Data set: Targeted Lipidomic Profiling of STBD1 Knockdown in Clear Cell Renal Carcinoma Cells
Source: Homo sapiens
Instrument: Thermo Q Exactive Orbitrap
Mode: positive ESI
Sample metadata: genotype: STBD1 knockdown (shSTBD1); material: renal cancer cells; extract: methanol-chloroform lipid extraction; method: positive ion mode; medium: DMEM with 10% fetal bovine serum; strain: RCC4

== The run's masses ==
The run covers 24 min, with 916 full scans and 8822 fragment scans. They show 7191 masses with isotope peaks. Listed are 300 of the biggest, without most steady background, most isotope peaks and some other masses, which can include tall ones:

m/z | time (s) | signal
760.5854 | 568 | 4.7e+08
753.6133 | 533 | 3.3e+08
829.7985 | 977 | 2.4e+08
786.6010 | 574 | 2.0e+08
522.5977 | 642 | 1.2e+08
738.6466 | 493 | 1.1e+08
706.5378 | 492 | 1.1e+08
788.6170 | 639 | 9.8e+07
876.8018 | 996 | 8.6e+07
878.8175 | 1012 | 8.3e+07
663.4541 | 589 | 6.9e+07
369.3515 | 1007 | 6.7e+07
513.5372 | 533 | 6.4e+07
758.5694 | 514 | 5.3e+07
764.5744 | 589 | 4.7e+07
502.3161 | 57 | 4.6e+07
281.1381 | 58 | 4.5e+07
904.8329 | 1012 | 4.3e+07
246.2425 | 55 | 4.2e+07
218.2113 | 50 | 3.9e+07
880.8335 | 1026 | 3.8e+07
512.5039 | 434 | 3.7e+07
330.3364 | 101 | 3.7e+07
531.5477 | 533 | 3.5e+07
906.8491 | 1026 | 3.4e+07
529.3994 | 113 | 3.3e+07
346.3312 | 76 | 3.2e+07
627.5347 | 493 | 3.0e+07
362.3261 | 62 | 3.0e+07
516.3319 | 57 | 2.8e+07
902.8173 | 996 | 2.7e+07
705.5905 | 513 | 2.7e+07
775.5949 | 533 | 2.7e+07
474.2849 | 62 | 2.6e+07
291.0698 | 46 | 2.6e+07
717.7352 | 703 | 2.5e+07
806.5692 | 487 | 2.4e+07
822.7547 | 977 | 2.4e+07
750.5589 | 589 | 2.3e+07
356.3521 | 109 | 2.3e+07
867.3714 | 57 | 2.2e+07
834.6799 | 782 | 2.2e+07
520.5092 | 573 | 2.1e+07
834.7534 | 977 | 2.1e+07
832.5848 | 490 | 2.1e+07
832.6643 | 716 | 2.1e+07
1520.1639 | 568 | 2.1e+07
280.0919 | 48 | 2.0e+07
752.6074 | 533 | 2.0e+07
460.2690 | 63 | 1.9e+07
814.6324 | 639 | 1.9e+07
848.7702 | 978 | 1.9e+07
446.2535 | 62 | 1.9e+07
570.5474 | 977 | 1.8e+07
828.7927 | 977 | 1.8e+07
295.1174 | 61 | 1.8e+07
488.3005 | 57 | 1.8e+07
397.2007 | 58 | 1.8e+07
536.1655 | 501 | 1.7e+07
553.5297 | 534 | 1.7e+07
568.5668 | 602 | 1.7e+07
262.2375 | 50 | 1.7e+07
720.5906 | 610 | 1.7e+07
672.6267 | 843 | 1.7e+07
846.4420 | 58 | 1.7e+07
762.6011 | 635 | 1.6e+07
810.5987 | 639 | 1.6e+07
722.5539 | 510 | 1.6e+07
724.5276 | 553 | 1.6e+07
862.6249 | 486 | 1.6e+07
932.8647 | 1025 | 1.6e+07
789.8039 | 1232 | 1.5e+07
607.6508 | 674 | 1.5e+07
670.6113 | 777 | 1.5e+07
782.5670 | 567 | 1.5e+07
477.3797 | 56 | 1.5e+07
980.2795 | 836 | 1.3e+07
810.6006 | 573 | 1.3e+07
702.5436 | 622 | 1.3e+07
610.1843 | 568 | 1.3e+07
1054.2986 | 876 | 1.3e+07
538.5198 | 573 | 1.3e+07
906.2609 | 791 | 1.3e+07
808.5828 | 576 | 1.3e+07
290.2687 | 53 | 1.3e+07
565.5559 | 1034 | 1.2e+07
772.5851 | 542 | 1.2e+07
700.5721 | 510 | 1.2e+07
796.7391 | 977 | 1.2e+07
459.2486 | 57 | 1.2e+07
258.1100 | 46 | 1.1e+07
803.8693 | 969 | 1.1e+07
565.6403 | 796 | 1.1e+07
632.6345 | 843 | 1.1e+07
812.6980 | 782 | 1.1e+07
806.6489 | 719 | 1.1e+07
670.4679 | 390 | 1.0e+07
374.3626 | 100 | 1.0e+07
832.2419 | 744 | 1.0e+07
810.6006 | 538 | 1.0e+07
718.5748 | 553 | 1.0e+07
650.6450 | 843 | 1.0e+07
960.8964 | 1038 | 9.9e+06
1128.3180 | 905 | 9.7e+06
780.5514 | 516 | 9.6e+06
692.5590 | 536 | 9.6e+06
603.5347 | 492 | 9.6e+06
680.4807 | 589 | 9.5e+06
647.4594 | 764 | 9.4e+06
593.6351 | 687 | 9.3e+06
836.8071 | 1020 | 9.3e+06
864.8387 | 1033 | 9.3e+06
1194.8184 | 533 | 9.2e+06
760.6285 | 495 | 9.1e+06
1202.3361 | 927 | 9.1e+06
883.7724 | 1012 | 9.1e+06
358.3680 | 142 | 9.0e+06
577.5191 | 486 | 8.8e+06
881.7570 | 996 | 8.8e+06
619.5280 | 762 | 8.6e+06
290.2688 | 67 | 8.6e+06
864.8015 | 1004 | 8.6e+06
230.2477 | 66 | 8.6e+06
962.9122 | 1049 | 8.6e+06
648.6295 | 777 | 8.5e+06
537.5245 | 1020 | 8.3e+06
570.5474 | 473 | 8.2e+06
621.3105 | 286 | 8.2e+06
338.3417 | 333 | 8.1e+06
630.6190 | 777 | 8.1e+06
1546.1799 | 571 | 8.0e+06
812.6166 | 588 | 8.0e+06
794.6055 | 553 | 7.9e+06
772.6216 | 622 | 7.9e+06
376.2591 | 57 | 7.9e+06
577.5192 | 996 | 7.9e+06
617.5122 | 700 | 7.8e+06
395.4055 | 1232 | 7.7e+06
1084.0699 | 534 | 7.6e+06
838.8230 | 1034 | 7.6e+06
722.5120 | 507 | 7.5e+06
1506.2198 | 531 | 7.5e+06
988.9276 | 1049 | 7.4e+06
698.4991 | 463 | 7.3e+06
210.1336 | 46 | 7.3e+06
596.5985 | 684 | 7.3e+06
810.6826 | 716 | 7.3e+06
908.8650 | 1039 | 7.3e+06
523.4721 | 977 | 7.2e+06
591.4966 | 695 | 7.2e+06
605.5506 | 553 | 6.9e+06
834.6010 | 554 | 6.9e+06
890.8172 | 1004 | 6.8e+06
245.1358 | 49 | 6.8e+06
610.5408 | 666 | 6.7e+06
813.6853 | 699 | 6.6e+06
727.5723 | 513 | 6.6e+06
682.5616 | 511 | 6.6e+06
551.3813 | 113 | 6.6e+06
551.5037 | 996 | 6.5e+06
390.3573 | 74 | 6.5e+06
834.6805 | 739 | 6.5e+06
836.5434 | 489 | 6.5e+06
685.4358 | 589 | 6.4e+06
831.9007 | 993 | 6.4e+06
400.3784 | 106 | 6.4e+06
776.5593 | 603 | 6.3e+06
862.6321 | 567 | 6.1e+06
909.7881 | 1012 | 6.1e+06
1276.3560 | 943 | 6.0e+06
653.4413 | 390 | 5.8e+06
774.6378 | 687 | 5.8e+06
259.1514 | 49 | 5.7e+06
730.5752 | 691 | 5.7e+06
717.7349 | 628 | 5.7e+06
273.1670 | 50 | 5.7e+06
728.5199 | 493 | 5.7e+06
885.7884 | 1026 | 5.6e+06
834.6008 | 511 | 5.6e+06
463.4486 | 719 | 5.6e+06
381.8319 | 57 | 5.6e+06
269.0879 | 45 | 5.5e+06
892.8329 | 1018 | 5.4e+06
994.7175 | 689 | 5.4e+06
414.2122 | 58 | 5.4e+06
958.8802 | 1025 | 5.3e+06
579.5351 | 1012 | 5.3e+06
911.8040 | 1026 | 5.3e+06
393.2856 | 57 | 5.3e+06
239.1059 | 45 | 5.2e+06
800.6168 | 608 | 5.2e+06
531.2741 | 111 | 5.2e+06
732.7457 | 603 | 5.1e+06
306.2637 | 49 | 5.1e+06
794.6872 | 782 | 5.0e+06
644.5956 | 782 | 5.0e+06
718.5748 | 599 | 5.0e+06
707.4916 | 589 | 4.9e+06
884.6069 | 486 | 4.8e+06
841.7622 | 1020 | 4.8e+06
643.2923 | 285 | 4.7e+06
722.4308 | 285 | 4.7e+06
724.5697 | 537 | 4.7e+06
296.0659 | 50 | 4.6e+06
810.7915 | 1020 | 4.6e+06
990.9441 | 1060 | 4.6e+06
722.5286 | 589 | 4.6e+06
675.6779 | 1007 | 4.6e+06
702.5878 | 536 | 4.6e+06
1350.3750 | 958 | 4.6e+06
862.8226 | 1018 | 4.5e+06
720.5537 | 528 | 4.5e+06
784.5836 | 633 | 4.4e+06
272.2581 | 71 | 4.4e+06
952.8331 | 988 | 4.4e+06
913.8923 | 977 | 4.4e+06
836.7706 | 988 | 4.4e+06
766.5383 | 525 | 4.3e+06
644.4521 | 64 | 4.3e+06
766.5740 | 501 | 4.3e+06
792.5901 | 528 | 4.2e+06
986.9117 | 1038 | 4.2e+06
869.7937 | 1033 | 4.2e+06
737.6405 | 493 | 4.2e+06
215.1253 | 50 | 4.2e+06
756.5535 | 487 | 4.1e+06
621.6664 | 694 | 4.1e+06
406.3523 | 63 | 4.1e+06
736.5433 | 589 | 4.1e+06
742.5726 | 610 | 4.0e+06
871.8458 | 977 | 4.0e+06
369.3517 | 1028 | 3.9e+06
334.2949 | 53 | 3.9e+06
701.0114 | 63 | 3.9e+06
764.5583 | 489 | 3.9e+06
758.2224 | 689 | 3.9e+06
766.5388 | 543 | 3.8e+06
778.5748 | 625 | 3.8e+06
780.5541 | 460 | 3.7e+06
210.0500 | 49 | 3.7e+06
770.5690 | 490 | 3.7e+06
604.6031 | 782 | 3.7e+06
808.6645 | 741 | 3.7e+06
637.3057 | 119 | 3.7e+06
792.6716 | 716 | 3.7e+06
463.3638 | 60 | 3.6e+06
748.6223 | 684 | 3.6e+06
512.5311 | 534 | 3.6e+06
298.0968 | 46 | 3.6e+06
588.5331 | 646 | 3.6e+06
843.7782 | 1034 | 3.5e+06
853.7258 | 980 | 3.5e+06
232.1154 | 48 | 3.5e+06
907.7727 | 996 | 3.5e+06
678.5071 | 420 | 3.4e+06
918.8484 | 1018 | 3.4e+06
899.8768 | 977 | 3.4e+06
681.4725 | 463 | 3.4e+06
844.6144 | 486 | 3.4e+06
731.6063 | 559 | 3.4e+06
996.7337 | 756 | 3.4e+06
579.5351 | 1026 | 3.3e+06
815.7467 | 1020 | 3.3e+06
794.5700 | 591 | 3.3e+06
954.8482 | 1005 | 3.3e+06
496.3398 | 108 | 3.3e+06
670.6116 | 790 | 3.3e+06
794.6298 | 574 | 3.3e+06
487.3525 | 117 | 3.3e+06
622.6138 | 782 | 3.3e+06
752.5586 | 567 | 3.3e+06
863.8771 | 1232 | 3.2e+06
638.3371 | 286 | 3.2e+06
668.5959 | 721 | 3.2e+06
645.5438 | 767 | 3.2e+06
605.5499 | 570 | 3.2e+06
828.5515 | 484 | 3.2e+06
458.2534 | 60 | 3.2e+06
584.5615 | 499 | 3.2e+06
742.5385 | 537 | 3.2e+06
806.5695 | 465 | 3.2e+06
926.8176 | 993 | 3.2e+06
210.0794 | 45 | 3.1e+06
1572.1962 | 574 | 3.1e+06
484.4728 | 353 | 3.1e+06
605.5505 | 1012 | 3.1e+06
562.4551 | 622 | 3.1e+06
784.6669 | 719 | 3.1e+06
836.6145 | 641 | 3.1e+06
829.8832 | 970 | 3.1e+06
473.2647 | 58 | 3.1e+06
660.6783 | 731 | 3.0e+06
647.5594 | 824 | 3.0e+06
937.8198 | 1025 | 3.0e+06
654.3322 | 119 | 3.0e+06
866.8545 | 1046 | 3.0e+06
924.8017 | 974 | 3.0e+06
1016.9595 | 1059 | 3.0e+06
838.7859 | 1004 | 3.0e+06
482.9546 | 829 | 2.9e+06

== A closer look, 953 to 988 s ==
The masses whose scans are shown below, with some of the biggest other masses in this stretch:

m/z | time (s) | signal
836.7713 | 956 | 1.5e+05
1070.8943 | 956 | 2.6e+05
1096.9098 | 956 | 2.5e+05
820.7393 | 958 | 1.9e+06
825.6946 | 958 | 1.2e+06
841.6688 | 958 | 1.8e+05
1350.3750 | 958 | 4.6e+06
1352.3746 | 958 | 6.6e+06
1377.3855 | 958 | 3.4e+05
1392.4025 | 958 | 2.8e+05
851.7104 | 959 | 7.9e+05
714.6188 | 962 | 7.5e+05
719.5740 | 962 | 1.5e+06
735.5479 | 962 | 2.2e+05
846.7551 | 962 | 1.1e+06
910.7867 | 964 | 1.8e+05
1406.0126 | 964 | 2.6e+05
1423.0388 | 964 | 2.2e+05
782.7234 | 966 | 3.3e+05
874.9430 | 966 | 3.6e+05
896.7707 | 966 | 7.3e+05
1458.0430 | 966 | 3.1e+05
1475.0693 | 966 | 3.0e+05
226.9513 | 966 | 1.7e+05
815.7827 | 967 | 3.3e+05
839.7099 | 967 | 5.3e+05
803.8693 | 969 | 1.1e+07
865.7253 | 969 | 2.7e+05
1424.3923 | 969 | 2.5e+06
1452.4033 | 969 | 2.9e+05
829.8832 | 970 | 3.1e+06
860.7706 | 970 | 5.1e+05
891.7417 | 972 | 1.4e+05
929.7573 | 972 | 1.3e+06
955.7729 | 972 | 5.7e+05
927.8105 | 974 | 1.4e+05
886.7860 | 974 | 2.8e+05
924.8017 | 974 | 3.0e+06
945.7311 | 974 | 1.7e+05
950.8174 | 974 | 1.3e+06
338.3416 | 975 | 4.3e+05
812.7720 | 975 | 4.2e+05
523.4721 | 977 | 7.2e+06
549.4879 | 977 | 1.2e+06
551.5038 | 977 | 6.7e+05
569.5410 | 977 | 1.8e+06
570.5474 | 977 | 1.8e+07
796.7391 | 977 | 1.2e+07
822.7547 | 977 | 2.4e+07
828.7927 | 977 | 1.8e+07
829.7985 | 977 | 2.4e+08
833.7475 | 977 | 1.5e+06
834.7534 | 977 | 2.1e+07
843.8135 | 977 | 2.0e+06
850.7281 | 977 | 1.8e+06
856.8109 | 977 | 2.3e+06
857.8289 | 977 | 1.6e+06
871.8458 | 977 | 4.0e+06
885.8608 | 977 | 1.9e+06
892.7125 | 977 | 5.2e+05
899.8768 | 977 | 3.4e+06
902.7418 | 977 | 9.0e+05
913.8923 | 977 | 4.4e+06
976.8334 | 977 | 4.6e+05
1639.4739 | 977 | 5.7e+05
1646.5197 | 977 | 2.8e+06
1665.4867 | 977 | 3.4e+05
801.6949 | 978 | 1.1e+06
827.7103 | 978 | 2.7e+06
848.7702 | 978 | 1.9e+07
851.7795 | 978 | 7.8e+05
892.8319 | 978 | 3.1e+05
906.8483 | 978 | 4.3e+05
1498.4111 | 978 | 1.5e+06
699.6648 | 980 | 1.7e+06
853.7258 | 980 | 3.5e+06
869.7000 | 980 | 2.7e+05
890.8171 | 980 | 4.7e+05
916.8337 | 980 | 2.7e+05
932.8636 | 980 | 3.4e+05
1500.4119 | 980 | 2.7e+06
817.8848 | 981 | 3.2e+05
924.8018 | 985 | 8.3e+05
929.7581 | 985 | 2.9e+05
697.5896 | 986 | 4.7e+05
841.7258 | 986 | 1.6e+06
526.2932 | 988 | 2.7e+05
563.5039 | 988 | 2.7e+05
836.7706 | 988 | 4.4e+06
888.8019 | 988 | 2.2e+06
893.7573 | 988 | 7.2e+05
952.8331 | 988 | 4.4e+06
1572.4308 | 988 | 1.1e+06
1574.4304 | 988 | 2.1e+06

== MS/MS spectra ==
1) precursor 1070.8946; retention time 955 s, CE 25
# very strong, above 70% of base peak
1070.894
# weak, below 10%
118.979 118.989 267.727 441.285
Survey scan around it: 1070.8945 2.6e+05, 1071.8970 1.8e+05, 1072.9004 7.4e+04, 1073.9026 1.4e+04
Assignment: Tentative composition C64H121NNaO9+. Another ion of the same compound would help confirm this.

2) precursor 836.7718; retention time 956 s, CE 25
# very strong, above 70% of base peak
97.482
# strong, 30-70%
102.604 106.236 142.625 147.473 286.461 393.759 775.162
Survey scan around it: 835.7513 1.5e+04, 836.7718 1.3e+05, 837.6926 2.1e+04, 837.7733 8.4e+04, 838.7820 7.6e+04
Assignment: Tentative composition C52H102NO6+. This scan alone may not settle the call. Much of the strong signal is not assigned to this ion.

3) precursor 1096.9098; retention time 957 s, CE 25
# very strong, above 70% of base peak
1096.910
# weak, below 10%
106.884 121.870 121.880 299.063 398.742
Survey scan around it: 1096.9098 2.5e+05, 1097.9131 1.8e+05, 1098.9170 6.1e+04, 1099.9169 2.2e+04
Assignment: Reads as siloxane background ion. This scan alone may not settle the call.

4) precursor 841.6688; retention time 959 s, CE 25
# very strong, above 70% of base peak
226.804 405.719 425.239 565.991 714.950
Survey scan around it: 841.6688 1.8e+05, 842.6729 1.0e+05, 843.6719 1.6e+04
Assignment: Ion formula C51H94KO6+; adduct and structure open. Another ion of the same compound would help confirm this. Much of the strong signal is not assigned to this ion.

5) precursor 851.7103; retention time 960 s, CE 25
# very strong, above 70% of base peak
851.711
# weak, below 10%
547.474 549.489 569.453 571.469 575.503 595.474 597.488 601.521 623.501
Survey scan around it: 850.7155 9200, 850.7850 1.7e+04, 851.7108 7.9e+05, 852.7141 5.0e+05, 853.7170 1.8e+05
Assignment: Tentative composition C53H96NaO6+.
Annotated peaks:
- 575.503: C35H68NaO4+
- 595.474: C37H64NaO4+
- 597.488: C37H66NaO4+
- 851.711: C53H96NaO6+ precursor

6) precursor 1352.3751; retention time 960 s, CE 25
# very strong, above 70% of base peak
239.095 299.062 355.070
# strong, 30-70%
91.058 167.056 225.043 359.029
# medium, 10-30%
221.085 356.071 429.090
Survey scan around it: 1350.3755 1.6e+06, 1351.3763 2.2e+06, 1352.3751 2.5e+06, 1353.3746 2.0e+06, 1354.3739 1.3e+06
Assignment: Reads as siloxane background ion.

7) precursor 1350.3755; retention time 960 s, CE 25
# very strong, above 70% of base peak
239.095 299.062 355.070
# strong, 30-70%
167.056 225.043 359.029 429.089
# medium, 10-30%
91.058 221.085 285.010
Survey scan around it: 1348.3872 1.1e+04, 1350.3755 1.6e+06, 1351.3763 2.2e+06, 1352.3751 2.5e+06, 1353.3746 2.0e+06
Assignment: Reads as siloxane background ion.

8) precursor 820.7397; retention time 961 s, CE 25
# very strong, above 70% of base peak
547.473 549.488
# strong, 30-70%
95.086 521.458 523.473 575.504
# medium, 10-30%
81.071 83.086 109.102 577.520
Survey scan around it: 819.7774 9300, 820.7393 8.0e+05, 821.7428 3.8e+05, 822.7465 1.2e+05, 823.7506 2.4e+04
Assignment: Comes out with scan 4, and together they fit one molecule, C51H94O6, as [M+K]+ there and [M+NH4]+ here. triacylglycerol; TG 48:2; C51H94O6; [M+NH4]+.
Annotated peaks:
- 81.071: C6H9+
- 83.086: C6H11+
- 95.086: C7H11+
- 109.102: C8H13+
- 521.458: C33H61O4+
- 547.473: C35H63O4+
- 577.520: C37H69O4+

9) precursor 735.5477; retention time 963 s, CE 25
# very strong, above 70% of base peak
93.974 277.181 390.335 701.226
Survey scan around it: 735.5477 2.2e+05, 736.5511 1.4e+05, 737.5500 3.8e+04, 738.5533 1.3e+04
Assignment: Ion formula C49H76KO2+; adduct and structure open. Another ion of the same compound would help confirm this. Much of the strong signal is not assigned to this ion.

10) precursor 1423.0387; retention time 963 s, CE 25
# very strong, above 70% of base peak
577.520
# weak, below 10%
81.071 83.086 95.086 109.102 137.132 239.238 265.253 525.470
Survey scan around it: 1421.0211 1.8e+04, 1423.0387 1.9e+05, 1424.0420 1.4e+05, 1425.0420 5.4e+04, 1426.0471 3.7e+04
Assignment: Ion formula C77H150NO17P2+; adduct and structure open. Much of the strong signal is not assigned to this ion.

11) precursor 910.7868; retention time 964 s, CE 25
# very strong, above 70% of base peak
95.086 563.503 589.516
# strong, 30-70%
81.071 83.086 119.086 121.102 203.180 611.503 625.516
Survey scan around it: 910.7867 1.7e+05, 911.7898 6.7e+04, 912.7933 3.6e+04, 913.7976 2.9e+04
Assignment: Ion formula C58H104NO6+; adduct and structure open.
Annotated peaks:
- 81.071: C6H9+
- 83.086: C6H11+
- 95.086: C7H11+
- 119.086: C9H11+
- 121.102: C9H13+
- 203.180: C15H23+

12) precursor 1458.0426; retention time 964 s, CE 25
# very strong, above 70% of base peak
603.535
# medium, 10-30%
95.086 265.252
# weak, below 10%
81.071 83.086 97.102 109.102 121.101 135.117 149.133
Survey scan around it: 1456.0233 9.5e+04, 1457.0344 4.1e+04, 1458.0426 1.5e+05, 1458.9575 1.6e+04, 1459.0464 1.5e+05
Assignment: Ion formula C81H151O17P2+; adduct and structure open. Much of the strong signal is not assigned to this ion.

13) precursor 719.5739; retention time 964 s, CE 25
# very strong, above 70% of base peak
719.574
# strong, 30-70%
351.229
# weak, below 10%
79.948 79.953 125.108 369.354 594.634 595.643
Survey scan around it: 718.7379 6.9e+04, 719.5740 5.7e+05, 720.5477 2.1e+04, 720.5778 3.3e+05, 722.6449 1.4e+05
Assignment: Elutes with scan 9, and the two masses fit one molecule, C49H76O2, as [M+K]+ there and [M+Na]+ here. So this ion is probably C49H76NaO2+.

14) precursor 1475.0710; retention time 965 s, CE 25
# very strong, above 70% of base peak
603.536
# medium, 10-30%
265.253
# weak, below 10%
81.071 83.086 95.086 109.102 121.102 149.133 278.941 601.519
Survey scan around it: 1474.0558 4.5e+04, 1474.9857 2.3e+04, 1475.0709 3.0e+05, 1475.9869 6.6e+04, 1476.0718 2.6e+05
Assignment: Ion formula C81H154NO17P2+; adduct and structure open. Much of the strong signal is not assigned to this ion.

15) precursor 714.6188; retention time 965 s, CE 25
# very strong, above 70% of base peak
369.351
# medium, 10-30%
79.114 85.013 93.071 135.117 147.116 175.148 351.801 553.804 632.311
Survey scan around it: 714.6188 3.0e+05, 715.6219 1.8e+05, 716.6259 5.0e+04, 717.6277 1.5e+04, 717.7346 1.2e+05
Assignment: Comes out with scan 9, and together they fit one molecule, C49H76O2, as [M+K]+ there and [M+NH4]+ here. So this ion is probably C49H80NO2+.

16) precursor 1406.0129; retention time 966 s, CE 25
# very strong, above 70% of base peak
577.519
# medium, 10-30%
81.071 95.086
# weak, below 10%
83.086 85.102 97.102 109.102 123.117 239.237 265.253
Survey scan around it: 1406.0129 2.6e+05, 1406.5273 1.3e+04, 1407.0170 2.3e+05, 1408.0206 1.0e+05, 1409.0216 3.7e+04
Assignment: Ion formula C77H147O17P2+; adduct and structure open. Much of the strong signal is not assigned to this ion.

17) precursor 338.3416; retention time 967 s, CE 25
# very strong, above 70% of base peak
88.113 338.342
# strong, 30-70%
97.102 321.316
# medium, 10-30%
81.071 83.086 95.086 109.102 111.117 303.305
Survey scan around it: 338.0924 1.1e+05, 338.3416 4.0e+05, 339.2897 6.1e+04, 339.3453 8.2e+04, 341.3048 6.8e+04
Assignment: Likely formula C22H43NO ([M+H]+, ion C22H44NO+).
Annotated peaks:
- 81.071: C6H9+
- 83.086: C6H11+
- 88.113: C5H14N+
- 95.086: C7H11+
- 97.102: C7H13+
- 109.102: C8H13+
- 111.117: C8H15+
- 321.316: C22H41O+ loss of NH3
- 338.342: C22H44NO+ precursor

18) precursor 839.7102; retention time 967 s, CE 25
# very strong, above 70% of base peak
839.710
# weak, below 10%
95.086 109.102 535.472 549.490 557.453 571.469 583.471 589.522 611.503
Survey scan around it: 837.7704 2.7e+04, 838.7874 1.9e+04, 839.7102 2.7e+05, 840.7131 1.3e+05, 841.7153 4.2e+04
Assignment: Ion formula C52H96NaO6+; adduct and structure open.
Annotated peaks:
- 95.086: C7H11+
- 109.102: C8H13+
- 535.472: C32H64NaO4+
- 549.490: C35H65O4+
- 583.471: C36H64NaO4+
- 589.522: C38H69O4+
- 611.503: C38H68NaO4+
- 839.710: C52H96NaO6+ precursor

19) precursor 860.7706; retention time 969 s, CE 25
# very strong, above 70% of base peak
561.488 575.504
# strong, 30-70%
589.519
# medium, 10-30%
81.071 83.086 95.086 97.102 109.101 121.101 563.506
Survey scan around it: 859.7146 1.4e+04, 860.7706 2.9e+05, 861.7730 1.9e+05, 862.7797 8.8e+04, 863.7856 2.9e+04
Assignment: triacylglycerol; TG 51:3; C54H98O6; [M+NH4]+.
Annotated peaks:
- 81.071: C6H9+
- 83.086: C6H11+
- 95.086: C7H11+
- 97.102: C7H13+
- 109.101: C8H13+
- 121.101: C9H13+
- 563.506: C36H67O4+
- 575.504: C37H67O4+

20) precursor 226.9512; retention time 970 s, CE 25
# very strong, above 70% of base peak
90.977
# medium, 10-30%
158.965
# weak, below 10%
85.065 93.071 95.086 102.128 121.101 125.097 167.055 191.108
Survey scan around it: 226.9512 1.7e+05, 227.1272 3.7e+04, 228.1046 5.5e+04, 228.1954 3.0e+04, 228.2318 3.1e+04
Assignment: Reads as salt cluster ion.

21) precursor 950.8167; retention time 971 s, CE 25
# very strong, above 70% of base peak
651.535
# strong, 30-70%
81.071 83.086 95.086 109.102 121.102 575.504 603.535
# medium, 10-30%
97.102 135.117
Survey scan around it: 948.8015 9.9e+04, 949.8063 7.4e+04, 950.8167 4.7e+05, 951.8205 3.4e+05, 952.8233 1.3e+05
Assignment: Level 3: TG 58:7 | C61H104O6 | [M+NH4]+. Sum composition; the individual chains are not resolved.
Annotated peaks:
- 81.071: C6H9+
- 83.086: C6H11+
- 95.086: C7H11+
- 97.102: C7H13+
- 109.102: C8H13+
- 121.102: C9H13+
- 135.117: C10H15+
- 575.504: C37H67O4+

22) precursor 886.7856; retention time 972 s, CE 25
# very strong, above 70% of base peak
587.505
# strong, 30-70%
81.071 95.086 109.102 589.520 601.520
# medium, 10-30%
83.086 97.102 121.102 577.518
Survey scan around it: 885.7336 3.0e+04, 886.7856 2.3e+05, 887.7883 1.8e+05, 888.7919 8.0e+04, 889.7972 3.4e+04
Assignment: Level 3: TG 53:4 | C56H100O6 | [M+NH4]+.
Annotated peaks:
- 81.071: C6H9+
- 83.086: C6H11+
- 95.086: C7H11+
- 97.102: C7H13+
- 109.102: C8H13+
- 121.102: C9H13+
- 587.505: C38H67O4+
- 589.520: C38H69O4+
- 601.520: C39H69O4+

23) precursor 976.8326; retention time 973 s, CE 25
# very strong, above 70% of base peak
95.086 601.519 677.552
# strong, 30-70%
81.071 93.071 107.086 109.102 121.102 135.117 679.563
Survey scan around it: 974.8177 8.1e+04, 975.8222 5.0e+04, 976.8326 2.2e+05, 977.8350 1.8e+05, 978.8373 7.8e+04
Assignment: Ion formula C63H110NO6+; adduct and structure open. Likely class: Glycerolipids.
Annotated peaks:
- 81.071: C6H9+
- 93.071: C7H9+
- 95.086: C7H11+
- 107.086: C8H11+
- 109.102: C8H13+
- 121.102: C9H13+
- 135.117: C10H15+
- 677.552: C45H73O4+

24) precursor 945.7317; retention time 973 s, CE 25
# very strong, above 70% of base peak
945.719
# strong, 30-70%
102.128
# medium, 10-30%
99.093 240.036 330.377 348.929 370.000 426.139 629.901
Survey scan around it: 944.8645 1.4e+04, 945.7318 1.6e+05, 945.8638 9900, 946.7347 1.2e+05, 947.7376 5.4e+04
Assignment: Ion formula C59H102KO6+; adduct and structure open. Another ion of the same compound would help confirm this.

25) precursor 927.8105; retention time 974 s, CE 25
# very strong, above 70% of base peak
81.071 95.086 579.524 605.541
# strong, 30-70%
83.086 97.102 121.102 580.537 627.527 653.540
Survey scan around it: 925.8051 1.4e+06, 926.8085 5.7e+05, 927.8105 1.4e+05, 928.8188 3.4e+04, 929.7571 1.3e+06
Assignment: Ion formula C58H107N2O6+; adduct and structure open. Another ion of the same compound would help confirm this.
Annotated peaks:
- 81.071: C6H9+
- 83.086: C6H11+
- 95.086: C7H11+
- 97.102: C7H13+
- 121.102: C9H13+
- 580.537: C39H68N2O+•
- 605.541: C38H71NO4+•
- 627.527: C40H69NO4+•
- 653.540: C42H71NO4+•

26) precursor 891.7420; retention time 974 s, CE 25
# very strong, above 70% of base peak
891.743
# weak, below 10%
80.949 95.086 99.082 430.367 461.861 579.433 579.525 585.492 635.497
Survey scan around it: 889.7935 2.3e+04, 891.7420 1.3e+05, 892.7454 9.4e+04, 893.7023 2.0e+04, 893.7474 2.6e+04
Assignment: Comes out with scan 22, and the two masses fit one molecule, C56H100O6, as [M+NH4]+ there and [M+Na]+ here. That would make the ion C56H100NaO6+.

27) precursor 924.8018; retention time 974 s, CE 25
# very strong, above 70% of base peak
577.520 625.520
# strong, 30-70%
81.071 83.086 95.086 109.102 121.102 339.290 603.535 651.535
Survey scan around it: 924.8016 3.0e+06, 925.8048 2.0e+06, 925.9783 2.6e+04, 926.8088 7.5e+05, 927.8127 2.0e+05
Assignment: Level 3: TG 56:6 | C59H102O6 | [M+NH4]+. Sum composition; the individual chains are not resolved.
Annotated peaks:
- 81.071: C6H9+
- 83.086: C6H11+
- 95.086: C7H11+
- 109.102: C8H13+
- 121.102: C9H13+

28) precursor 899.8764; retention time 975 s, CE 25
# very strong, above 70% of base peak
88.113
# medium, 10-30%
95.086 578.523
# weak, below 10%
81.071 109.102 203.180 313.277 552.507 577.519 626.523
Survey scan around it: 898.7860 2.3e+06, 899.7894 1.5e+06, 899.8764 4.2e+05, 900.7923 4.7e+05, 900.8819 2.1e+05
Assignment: Low-mass fragments fit 109.102 C8H13+, 95.086 C7H11+, 88.113 C5H14N+, 81.071 C6H9+. Formula: undetermined. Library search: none. The spectrum may be mixed.

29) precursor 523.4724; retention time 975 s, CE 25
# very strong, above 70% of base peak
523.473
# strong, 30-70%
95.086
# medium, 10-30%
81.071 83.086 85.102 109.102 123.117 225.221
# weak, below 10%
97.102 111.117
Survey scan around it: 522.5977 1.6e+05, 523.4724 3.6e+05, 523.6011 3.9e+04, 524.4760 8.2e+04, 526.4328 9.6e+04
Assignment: Tentative composition C33H63O4+.
Annotated peaks:
- 81.071: C6H9+
- 83.086: C6H11+
- 85.102: C6H13+
- 95.086: C7H11+
- 97.102: C7H13+
- 109.102: C8H13+
- 111.117: C8H15+
- 123.117: C9H15+
- 523.473: C33H63O4+ precursor

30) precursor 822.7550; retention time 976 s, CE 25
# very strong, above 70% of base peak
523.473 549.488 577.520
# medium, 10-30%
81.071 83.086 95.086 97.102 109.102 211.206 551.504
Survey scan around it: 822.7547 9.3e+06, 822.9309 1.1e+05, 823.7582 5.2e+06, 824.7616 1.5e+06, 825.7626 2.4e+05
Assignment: [M+NH4]+ of TG 48:1, C51H96O6 (rule-based lipid annotation).
Annotated peaks:
- 81.071: C6H9+
- 83.086: C6H11+
- 95.086: C7H11+
- 97.102: C7H13+
- 109.102: C8H13+
- 211.206: C14H27O+

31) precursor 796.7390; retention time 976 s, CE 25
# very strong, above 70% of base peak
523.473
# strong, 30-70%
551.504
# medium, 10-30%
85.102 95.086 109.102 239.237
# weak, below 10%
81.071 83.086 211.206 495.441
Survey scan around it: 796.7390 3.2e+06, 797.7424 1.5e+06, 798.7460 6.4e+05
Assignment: triacylglycerol; TG 46:0; C49H94O6; [M+NH4]+.
Annotated peaks:
- 81.071: C6H9+
- 83.086: C6H11+
- 85.102: C6H13+
- 95.086: C7H11+
- 109.102: C8H13+
- 211.206: C14H27O+

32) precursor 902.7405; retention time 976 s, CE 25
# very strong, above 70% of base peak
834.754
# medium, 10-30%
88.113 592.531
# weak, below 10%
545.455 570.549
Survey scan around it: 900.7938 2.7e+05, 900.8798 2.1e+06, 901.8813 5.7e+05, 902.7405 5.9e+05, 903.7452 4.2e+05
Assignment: Probably not a sample metabolite as such: salt cluster ion, C11H11O22Cl2Na13K+.

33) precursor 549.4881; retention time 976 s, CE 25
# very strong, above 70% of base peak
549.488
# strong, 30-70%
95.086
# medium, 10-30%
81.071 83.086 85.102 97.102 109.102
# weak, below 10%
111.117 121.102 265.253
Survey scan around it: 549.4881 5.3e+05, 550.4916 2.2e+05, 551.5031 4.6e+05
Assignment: Likely formula C35H66O5 ([M+H-H2O]+, ion C35H65O4+).
Annotated peaks:
- 81.071: C6H9+
- 83.086: C6H11+
- 85.102: C6H13+
- 95.086: C7H11+
- 97.102: C7H13+
- 109.102: C8H13+
- 111.117: C8H15+
- 121.102: C9H13+
- 549.488: C35H65O4+ precursor

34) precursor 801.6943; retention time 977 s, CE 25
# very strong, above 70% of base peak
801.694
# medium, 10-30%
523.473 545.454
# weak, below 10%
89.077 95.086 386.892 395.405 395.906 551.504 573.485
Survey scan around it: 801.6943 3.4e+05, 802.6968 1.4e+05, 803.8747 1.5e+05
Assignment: Appears at about the same time as scan 31, and the two masses fit one molecule, C49H94O6, as [M+NH4]+ there and [M+Na]+ here. That would make the ion C49H94NaO6+.

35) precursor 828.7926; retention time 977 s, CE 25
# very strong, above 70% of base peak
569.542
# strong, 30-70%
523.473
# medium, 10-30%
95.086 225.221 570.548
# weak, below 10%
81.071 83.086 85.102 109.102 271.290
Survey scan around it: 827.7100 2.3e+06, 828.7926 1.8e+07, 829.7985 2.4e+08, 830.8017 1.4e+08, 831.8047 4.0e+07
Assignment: Low-mass fragments fit 109.102 C8H13+, 95.086 C7H11+, 85.102 C6H13+, 83.086 C6H11+, 81.071 C6H9+. Formula: undetermined. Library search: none.

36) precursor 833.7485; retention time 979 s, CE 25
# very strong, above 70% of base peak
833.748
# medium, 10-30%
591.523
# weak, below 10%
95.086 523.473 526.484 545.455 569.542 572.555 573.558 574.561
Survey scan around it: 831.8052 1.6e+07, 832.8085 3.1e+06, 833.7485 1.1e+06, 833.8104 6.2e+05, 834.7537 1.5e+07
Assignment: Low-mass fragments fit 95.086 C7H11+. Formula: undetermined. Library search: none.

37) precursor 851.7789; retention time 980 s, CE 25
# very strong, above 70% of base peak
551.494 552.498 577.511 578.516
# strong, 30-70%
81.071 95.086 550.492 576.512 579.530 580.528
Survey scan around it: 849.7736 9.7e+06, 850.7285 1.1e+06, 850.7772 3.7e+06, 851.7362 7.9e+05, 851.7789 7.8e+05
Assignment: Ion formula C52H103N2O6+; adduct and structure open. Another ion of the same compound would help confirm this.
Annotated peaks:
- 81.071: C6H9+
- 95.086: C7H11+
- 577.511: C36H67NO4+•
- 578.516: C36H68NO4+

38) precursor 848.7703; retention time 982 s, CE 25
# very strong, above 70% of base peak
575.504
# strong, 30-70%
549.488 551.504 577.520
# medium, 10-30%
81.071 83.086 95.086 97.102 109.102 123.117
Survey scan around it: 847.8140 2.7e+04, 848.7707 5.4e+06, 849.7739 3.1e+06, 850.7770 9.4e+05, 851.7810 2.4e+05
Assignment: triacylglycerol; TG 50:2; C53H98O6; [M+NH4]+.
Annotated peaks:
- 81.071: C6H9+
- 83.086: C6H11+
- 95.086: C7H11+
- 97.102: C7H13+
- 109.102: C8H13+
- 123.117: C9H15+

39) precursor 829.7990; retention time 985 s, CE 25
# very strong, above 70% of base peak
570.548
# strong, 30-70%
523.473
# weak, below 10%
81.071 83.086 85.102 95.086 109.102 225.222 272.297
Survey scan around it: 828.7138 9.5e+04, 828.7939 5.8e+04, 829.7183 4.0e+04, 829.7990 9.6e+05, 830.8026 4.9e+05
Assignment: Low-mass fragments fit 109.102 C8H13+, 95.086 C7H11+, 81.071 C6H9+. Formula: undetermined. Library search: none.

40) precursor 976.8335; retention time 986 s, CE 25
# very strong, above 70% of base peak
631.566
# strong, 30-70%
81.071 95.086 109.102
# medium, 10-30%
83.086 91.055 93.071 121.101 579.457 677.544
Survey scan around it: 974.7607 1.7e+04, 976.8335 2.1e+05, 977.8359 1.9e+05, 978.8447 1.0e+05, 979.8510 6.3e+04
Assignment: Ion formula C63H110NO6+; adduct and structure open.
Annotated peaks:
- 81.071: C6H9+
- 83.086: C6H11+
- 91.055: C7H7+
- 93.071: C7H9+
- 95.086: C7H11+
- 109.102: C8H13+
- 121.101: C9H13+
- 677.544: C44H71NO4+•

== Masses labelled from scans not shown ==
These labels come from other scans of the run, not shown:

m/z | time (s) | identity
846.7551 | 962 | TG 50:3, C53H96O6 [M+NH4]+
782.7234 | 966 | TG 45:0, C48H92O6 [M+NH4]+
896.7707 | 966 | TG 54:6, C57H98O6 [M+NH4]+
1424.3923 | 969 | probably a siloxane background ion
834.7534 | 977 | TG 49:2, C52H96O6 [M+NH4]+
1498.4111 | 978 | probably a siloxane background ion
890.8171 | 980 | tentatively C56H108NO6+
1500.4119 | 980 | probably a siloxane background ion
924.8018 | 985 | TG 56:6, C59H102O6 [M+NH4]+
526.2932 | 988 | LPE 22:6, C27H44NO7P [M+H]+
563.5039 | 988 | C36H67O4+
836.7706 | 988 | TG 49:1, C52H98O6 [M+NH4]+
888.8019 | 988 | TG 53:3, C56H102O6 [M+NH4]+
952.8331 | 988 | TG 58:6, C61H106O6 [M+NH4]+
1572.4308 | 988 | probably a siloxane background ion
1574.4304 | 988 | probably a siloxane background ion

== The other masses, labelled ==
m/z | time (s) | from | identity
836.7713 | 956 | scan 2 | tentatively C52H102NO6+ (the spectrum may be mixed)
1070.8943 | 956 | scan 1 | tentatively C64H121NNaO9+
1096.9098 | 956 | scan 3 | probably a siloxane background ion
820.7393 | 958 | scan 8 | TG 48:2, C51H94O6 [M+NH4]+
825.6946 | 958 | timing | probably [M+Na]+ of the molecule that gives 820.7393 (TG 48:2)
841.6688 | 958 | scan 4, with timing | probably [M+K]+ of the molecule that gives 820.7393 (TG 48:2)
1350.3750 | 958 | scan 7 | probably a siloxane background ion
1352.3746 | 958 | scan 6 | probably a siloxane background ion
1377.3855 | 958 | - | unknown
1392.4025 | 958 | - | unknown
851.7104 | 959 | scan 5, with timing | probably [M+Na]+ of the molecule that gives 846.7551 (TG 50:3)
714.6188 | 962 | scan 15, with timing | probably [M+NH4]+ of the molecule that gives 719.5740 (C49H76O2)
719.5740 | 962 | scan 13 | probably C49H76NaO2+, which with 714.6188 and 735.5479 fits [M+Na]+ of C49H76O2
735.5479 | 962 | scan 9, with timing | probably [M+K]+ of the molecule that gives 719.5740 (C49H76O2)
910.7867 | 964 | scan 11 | C58H104NO6+
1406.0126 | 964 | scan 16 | probably C77H147O17P2+ (the spectrum may be mixed)
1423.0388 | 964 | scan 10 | probably C77H150NO17P2+ (the spectrum may be mixed)
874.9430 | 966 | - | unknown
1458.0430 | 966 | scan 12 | probably C81H151O17P2+ (the spectrum may be mixed)
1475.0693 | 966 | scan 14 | probably C81H154NO17P2+ (the spectrum may be mixed)
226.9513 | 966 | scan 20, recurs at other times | probably a salt cluster ion (perhaps background, or a peak's tail)
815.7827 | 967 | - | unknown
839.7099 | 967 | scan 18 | C52H96NaO6+
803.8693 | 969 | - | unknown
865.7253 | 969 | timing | probably [M+Na]+ of the molecule that gives 860.7706 (TG 51:3)
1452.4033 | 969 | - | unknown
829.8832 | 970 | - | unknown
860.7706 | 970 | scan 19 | TG 51:3, C54H98O6 [M+NH4]+
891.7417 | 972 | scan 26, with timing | probably [M+Na]+ of the molecule that gives 886.7860 (TG 53:4)
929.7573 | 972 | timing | probably [M+Na]+ of the molecule that gives 924.8017 (TG 56:6)
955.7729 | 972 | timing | probably [M+Na]+ of the molecule that gives 950.8174 (TG 58:7)
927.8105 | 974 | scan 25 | probably C58H107N2O6+
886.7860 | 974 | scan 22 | TG 53:4, C56H100O6 [M+NH4]+
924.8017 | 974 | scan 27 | TG 56:6, C59H102O6 [M+NH4]+
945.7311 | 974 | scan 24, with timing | probably [M+K]+ of the molecule that gives 924.8017 (TG 56:6)
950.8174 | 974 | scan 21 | TG 58:7, C61H104O6 [M+NH4]+
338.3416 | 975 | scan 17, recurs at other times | probably C22H43NO [M+H]+ (perhaps background, or a peak's tail)
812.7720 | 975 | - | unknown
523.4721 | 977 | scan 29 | tentatively C33H63O4+
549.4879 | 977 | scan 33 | probably C35H66O5 [M+H-H2O]+
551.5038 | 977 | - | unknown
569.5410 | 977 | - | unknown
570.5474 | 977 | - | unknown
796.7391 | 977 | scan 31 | TG 46:0, C49H94O6 [M+NH4]+
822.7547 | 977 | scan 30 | TG 48:1, C51H96O6 [M+NH4]+
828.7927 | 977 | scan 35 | unknown
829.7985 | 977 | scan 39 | unknown
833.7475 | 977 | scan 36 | unknown
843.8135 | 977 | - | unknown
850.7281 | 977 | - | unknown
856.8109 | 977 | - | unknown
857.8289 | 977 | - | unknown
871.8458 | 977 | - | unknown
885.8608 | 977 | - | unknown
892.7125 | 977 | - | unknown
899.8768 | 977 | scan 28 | unknown
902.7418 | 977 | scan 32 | probably a salt cluster ion
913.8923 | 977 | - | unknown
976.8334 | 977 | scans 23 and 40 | C63H110NO6+
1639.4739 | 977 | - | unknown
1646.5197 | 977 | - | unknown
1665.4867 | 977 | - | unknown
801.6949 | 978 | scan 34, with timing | probably [M+Na]+ of the molecule that gives 796.7391 (TG 46:0)
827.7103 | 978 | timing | probably [M+Na]+ of the molecule that gives 822.7547 (TG 48:1)
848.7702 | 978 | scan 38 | TG 50:2, C53H98O6 [M+NH4]+
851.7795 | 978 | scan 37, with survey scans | probably an isotope peak of 848.7702, and not the ion that its scan alone suggests
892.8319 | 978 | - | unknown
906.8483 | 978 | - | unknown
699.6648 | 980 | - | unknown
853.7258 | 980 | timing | probably [M+Na]+ of the molecule that gives 848.7702 (TG 50:2)
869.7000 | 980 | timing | probably [M+K]+ of the molecule that gives 848.7702 (TG 50:2)
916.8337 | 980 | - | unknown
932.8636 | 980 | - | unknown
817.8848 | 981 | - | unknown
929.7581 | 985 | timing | probably [M+Na]+ of the molecule that gives 924.8018 (TG 56:6)
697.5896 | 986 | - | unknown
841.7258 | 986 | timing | probably [M+Na]+ of the molecule that gives 836.7706 (TG 49:1)
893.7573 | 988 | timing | probably [M+Na]+ of the molecule that gives 888.8019 (TG 53:3)

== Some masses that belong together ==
- At 958 s, 3 masses probably come from one molecule, TG 48:2 (C51H94O6): 820.7393 [M+NH4]+, 825.6946 [M+Na]+ and 841.6688 [M+K]+.
- At 962 s, 2 masses probably come from one molecule, TG 50:3 (C53H96O6): 846.7551 [M+NH4]+ and 851.7104 [M+Na]+.
- At 962 s, 3 masses probably come from one molecule, C49H76O2: 719.5740 [M+Na]+, 714.6188 [M+NH4]+ and 735.5479 [M+K]+.
- At 970 s, 2 masses probably come from one molecule, TG 51:3 (C54H98O6): 860.7706 [M+NH4]+ and 865.7253 [M+Na]+.
- At 974 s, 3 masses probably come from one molecule, TG 56:6 (C59H102O6): 924.8017 [M+NH4]+, 929.7573 [M+Na]+ and 945.7311 [M+K]+.
- At 974 s, 2 masses probably come from one molecule, TG 58:7 (C61H104O6): 950.8174 [M+NH4]+ and 955.7729 [M+Na]+.
- At 974 s, 2 masses probably come from one molecule, TG 53:4 (C56H100O6): 886.7860 [M+NH4]+ and 891.7417 [M+Na]+.
- At 977 s, 2 masses probably come from one molecule, TG 48:1 (C51H96O6): 822.7547 [M+NH4]+ and 827.7103 [M+Na]+.
- At 977 s, 2 masses probably come from one molecule, TG 46:0 (C49H94O6): 796.7391 [M+NH4]+ and 801.6949 [M+Na]+.
- At 978 s, 3 masses probably come from one molecule, TG 50:2 (C53H98O6): 848.7702 [M+NH4]+, 853.7258 [M+Na]+ and 869.7000 [M+K]+.
- At 985 s, 2 masses probably come from one molecule, TG 56:6 (C59H102O6): 924.8018 [M+NH4]+ and 929.7581 [M+Na]+.
- At 988 s, 2 masses probably come from one molecule, TG 49:1 (C52H98O6): 836.7706 [M+NH4]+ and 841.7258 [M+Na]+.
- At 988 s, 2 masses probably come from one molecule, TG 53:3 (C56H102O6): 888.8019 [M+NH4]+ and 893.7573 [M+Na]+.